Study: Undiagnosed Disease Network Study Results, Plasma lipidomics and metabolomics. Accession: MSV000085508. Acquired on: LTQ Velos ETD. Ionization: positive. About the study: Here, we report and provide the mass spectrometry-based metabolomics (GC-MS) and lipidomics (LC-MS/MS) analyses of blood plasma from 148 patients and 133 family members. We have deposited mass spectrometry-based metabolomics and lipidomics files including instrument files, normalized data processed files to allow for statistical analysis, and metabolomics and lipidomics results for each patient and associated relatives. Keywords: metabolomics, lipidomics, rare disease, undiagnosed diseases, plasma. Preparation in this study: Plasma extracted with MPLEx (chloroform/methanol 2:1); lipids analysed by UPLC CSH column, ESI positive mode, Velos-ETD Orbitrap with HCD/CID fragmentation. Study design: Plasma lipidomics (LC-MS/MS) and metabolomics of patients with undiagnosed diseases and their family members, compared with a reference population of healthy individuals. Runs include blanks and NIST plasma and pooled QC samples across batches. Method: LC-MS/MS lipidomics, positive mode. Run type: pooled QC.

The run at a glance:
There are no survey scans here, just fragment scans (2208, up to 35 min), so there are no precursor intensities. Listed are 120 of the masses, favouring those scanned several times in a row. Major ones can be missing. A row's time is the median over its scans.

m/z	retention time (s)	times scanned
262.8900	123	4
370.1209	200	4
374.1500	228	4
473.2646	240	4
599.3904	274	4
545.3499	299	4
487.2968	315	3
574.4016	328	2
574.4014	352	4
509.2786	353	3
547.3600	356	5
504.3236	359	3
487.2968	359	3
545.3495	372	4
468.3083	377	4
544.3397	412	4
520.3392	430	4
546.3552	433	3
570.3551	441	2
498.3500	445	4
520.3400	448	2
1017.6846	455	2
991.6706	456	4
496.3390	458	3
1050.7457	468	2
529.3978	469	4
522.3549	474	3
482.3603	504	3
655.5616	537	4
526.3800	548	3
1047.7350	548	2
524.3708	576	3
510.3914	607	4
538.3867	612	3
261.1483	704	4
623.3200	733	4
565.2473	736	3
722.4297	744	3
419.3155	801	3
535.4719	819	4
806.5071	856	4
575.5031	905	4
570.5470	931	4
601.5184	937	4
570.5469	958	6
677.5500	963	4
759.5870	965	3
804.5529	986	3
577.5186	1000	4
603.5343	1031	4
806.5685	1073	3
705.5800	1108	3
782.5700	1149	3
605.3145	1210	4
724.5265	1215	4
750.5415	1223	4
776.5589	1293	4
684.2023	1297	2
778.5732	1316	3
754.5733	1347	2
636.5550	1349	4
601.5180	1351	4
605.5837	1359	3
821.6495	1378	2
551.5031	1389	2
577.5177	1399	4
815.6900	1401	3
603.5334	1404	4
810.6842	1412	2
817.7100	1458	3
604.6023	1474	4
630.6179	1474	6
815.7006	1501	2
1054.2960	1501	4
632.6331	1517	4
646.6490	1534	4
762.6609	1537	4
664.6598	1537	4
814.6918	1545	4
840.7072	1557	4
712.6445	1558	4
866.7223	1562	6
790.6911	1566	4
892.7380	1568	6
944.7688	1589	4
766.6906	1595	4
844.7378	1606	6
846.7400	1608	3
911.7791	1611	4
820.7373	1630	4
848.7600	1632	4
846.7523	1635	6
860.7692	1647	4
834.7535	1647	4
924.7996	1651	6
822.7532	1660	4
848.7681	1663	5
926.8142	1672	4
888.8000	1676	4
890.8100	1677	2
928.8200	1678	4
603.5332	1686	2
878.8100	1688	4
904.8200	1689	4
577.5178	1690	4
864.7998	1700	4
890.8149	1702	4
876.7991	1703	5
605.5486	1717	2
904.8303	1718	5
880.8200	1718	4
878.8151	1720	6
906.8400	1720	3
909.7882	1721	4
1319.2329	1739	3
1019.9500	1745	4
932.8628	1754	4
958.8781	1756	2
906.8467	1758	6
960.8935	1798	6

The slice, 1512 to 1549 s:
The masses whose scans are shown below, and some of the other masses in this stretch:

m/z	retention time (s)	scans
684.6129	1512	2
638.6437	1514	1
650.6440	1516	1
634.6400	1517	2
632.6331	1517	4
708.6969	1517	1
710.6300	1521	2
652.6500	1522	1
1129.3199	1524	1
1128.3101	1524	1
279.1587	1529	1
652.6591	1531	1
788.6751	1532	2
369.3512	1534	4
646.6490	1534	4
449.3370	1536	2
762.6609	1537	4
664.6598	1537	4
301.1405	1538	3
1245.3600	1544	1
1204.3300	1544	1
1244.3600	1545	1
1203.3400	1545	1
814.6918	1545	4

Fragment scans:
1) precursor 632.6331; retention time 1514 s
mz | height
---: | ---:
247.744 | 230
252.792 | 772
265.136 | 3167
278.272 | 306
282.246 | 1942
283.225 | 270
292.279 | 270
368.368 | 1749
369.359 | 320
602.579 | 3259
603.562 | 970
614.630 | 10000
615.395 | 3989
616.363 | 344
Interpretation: Ion formula probably C42H82NO2+. This scan alone may not settle the call. Some main peaks are unassigned, so the spectrum may be mixed.

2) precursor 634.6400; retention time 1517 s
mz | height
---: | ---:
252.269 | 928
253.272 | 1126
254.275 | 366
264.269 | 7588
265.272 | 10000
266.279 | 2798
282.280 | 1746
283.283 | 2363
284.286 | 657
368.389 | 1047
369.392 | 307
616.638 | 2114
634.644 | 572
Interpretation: Ion formula probably C42H82NO2+. What was isolated is the M+2 isotope of that ion.

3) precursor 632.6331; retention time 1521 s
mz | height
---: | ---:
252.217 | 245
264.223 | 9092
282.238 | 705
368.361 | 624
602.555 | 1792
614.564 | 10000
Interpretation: The ion is C42H82NO2+. This scan alone may not settle the call. Some main peaks are unassigned, so the spectrum may be mixed.

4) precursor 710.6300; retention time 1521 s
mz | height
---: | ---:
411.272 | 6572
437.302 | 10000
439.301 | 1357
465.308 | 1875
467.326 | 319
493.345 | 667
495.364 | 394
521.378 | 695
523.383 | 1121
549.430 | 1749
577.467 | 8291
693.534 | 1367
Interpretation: The ion is C43H84NO6+. This scan alone may not settle the call. Some main peaks are unassigned, so the spectrum may be mixed.

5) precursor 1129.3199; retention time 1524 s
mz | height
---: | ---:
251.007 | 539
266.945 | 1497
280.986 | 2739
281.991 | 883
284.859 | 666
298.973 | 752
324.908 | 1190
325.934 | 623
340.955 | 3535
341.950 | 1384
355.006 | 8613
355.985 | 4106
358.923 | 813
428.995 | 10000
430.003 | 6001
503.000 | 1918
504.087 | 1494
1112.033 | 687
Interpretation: Reads as siloxane background ion. This scan alone may not settle the call.

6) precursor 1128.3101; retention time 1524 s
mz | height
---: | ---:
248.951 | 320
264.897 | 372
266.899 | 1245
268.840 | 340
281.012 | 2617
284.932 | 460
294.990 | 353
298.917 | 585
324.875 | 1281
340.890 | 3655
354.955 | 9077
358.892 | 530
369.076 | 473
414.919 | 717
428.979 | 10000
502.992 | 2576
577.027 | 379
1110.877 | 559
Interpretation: Reads as siloxane background ion. This scan alone may not settle the call.

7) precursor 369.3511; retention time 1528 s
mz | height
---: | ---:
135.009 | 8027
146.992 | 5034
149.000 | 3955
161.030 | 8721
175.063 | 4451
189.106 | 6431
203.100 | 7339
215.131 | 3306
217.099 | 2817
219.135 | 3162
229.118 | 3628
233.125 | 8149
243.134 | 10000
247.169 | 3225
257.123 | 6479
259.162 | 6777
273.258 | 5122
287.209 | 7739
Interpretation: The ion is C27H45+. This scan alone may not settle the call. Some main peaks are unassigned, so the spectrum may be mixed.

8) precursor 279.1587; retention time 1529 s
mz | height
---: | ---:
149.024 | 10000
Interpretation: Likely formula C16H22O4 ([M+H]+, ion C16H23O4+). Class: Benzene and substituted derivatives.
Ranked candidates for C16H22O4 [M+H]+: Dibutyl phthalate, CCCCOC(=O)c1ccccc1C(=O)OCCCC, p=0.27; Diisobutyl phthalate, CC(C)COC(=O)c1ccccc1C(=O)OCC(C)C, p=0.08; Octyl hydrogen phthalate, CCCCCCCCOC(=O)c1ccccc1C(=O)O, p=0.06; MEHP, CCCCC(CC)COC(=O)c1ccccc1C(=O)O, p=0.05; not listed, p=0.54
Fragment ions: 149.024 = C8H5O3+

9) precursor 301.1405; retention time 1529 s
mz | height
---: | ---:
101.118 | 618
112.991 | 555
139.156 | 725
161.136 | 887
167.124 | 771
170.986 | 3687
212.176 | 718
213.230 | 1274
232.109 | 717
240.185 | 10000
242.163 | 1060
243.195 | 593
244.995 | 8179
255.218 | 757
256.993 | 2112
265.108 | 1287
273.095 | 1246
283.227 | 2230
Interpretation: Ion formula probably C16H22NaO4+. This scan alone may not settle the call. Some main peaks are unassigned, so the spectrum may be mixed.

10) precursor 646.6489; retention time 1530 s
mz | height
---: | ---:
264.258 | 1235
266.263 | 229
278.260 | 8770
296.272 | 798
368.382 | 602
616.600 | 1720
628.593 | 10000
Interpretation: The ion is C43H84NO2+. This scan alone may not settle the call. Some main peaks are unassigned, so the spectrum may be mixed.

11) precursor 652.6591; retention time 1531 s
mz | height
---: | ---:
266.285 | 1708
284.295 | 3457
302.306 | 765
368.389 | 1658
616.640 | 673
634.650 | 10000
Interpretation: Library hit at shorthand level: Cer 42:0;O2 | C42H85NO3 | [M+H]+.
Fragment ions: 266.285 = C18H36N+; 284.295 = C18H38NO+; 302.306 = C18H40NO2+; 368.389 = C24H50NO+; 616.640 = C42H82NO+ (loss of 2 H2O); 634.650 = C42H84NO2+ (loss of H2O)

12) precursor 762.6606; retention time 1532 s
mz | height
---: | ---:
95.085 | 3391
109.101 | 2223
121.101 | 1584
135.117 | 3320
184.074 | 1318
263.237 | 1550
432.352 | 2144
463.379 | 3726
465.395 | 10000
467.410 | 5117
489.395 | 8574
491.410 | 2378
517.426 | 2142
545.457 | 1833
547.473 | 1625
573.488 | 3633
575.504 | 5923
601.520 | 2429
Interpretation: Level 3: TG 44:3 | C47H84O6 | [M+NH4]+.
Fragment ions: 95.085 = C7H11+; 109.101 = C8H13+; 121.101 = C9H13+; 135.117 = C10H15+; 263.237 = C18H31O+; 463.379 = C29H51O4+; 465.395 = C29H53O4+; 467.410 = C29H55O4+; 489.395 = C31H53O4+; 491.410 = C31H55O4+; 517.426 = C33H57O4+; 545.457 = C35H61O4+; 547.473 = C35H63O4+; 573.488 = C37H65O4+; 575.504 = C37H67O4+; 601.520 = C39H69O4+

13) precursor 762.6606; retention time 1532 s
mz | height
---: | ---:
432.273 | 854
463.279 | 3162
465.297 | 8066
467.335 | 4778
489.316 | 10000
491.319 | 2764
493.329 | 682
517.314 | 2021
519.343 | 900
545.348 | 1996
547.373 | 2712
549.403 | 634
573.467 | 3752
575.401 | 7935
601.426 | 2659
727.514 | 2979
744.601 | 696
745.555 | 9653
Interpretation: Ion formula probably C47H88NO6+. This scan alone may not settle the call. Some main peaks are unassigned, so the spectrum may be mixed.

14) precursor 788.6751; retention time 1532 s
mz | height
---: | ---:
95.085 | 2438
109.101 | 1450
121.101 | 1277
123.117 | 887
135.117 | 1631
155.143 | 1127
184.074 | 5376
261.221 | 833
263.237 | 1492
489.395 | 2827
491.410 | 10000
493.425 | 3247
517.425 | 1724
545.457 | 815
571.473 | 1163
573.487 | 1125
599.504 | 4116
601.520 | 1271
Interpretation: Level 3: TG 46:4 | C49H86O6 | [M+NH4]+.
Fragment ions: 95.085 = C7H11+; 109.101 = C8H13+; 121.101 = C9H13+; 123.117 = C9H15+; 135.117 = C10H15+; 155.143 = C10H19O+; 261.221 = C18H29O+; 263.237 = C18H31O+; 489.395 = C31H53O4+; 491.410 = C31H55O4+; 493.425 = C31H57O4+; 517.425 = C33H57O4+; 545.457 = C35H61O4+; 571.473 = C37H63O4+; 573.487 = C37H65O4+; 599.504 = C39H67O4+; 601.520 = C39H69O4+

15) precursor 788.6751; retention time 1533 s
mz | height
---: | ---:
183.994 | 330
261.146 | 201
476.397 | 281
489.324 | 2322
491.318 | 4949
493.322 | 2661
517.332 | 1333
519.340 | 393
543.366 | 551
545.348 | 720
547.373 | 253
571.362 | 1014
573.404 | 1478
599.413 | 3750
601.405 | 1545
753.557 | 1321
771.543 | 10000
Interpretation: The ion is C49H90NO6+. This scan alone may not settle the call. Some main peaks are unassigned, so the spectrum may be mixed.

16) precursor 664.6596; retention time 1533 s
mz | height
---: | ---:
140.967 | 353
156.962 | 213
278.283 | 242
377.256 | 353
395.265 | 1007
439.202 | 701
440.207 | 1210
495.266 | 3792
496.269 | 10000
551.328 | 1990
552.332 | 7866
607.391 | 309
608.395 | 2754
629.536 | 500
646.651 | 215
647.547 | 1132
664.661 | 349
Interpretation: Ion formula probably C43H86NO3+. Some main peaks are unassigned, so the spectrum may be mixed.

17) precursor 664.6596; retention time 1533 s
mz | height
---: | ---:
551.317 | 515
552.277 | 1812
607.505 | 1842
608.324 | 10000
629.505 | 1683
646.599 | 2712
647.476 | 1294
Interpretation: Ion formula probably C43H86NO3+. This scan alone may not settle the call. Some main peaks are unassigned, so the spectrum may be mixed.

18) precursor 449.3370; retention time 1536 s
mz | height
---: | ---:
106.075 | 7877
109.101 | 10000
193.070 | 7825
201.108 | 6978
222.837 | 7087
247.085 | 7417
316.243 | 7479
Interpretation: Ion formula probably C26H45N2O4+. This scan alone may not settle the call.

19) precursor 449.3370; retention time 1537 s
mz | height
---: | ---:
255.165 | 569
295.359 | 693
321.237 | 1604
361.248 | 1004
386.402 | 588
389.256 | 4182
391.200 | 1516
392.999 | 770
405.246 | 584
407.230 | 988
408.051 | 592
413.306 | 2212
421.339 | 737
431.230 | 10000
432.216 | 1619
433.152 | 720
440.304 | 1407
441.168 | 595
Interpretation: Ion formula probably C26H45N2O4+. This scan alone may not settle the call. Some main peaks are unassigned, so the spectrum may be mixed.

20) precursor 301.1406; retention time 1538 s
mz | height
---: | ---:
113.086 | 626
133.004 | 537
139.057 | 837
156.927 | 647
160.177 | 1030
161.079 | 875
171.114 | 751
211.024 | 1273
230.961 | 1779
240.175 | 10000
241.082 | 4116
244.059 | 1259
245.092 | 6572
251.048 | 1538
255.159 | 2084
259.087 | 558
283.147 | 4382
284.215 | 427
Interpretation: Ion formula probably C16H22NaO4+. This scan alone may not settle the call. Some main peaks are unassigned, so the spectrum may be mixed.

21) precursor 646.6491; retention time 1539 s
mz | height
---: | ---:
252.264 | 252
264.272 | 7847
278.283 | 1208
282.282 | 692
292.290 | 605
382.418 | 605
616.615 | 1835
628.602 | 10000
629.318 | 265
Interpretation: The ion is C43H84NO2+. This scan alone may not settle the call. Some main peaks are unassigned, so the spectrum may be mixed.

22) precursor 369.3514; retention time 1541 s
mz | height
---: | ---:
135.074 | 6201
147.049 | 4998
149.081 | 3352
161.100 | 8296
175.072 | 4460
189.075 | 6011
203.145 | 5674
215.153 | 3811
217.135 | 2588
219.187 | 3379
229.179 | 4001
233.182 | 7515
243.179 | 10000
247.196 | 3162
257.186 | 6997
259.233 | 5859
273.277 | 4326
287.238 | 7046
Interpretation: The ion is C27H45+. This scan alone may not settle the call. Some main peaks are unassigned, so the spectrum may be mixed.

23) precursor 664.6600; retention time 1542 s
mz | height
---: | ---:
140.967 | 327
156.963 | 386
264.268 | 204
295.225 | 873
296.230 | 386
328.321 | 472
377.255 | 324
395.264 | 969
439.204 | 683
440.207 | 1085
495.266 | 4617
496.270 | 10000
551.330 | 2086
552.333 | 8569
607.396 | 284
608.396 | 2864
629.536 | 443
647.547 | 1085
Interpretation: Ion formula probably C43H86NO3+. Some main peaks are unassigned, so the spectrum may be mixed.

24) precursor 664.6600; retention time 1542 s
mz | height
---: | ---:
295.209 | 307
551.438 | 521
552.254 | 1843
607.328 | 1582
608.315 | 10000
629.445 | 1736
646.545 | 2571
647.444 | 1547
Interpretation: Ion formula probably C43H86NO3+. This scan alone may not settle the call. Some main peaks are unassigned, so the spectrum may be mixed.

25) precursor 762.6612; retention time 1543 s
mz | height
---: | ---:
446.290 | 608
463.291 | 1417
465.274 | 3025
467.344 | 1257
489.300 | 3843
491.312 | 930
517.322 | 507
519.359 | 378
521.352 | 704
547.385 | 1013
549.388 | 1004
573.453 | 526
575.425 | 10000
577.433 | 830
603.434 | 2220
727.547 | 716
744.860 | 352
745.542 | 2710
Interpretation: The ion is C47H88NO6+. This scan alone may not settle the call. Some main peaks are unassigned, so the spectrum may be mixed.

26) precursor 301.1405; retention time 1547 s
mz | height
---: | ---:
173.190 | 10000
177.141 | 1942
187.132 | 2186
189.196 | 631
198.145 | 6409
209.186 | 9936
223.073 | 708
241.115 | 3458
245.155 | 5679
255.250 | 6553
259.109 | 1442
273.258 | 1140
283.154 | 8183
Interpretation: Ion formula probably C16H22NaO4+. This scan alone may not settle the call. Some main peaks are unassigned, so the spectrum may be mixed.

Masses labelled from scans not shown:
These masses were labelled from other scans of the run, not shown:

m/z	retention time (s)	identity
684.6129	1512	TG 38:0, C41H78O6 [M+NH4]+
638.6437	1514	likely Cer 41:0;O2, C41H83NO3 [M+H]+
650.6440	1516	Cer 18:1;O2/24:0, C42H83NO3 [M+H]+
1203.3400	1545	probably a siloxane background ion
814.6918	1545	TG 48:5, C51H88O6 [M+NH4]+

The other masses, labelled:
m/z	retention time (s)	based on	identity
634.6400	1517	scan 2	perhaps an isotope peak of C42H82NO2+
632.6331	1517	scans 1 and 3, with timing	probably [M+H-H2O]+ of the molecule that gives 650.6440 (Cer 18:1;O2/24:0)
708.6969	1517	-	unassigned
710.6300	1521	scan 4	probably C43H84NO6+ (the spectrum may be mixed)
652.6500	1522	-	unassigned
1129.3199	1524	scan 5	probably a siloxane background ion
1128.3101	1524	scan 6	probably a siloxane background ion
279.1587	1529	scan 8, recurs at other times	probably C16H22O4 [M+H]+ (perhaps background, or a peak's tail)
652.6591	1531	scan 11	putatively Cer 42:0;O2, C42H85NO3 [M+H]+
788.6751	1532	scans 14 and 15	TG 46:4, C49H86O6 [M+NH4]+
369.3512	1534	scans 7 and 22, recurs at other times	probably C27H45+ (the spectrum may be mixed) (perhaps background, or a peak's tail)
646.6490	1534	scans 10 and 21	probably C43H84NO2+ (the spectrum may be mixed)
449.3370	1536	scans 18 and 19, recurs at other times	tentatively C26H45N2O4+ (perhaps background, or a peak's tail)
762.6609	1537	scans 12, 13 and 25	TG 44:3, C47H84O6 [M+NH4]+
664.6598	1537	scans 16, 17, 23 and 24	tentatively C43H86NO3+ (the spectrum may be mixed)
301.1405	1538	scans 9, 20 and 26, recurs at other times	tentatively C16H22NaO4+ (the spectrum may be mixed) (perhaps background, or a peak's tail)
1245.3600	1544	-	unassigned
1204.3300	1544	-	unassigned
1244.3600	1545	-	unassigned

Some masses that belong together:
- At 1516 s, 2 masses probably come from one molecule, Cer 18:1;O2/24:0 (C42H83NO3): 650.6440 [M+H]+ and 632.6331 [M+H-H2O]+.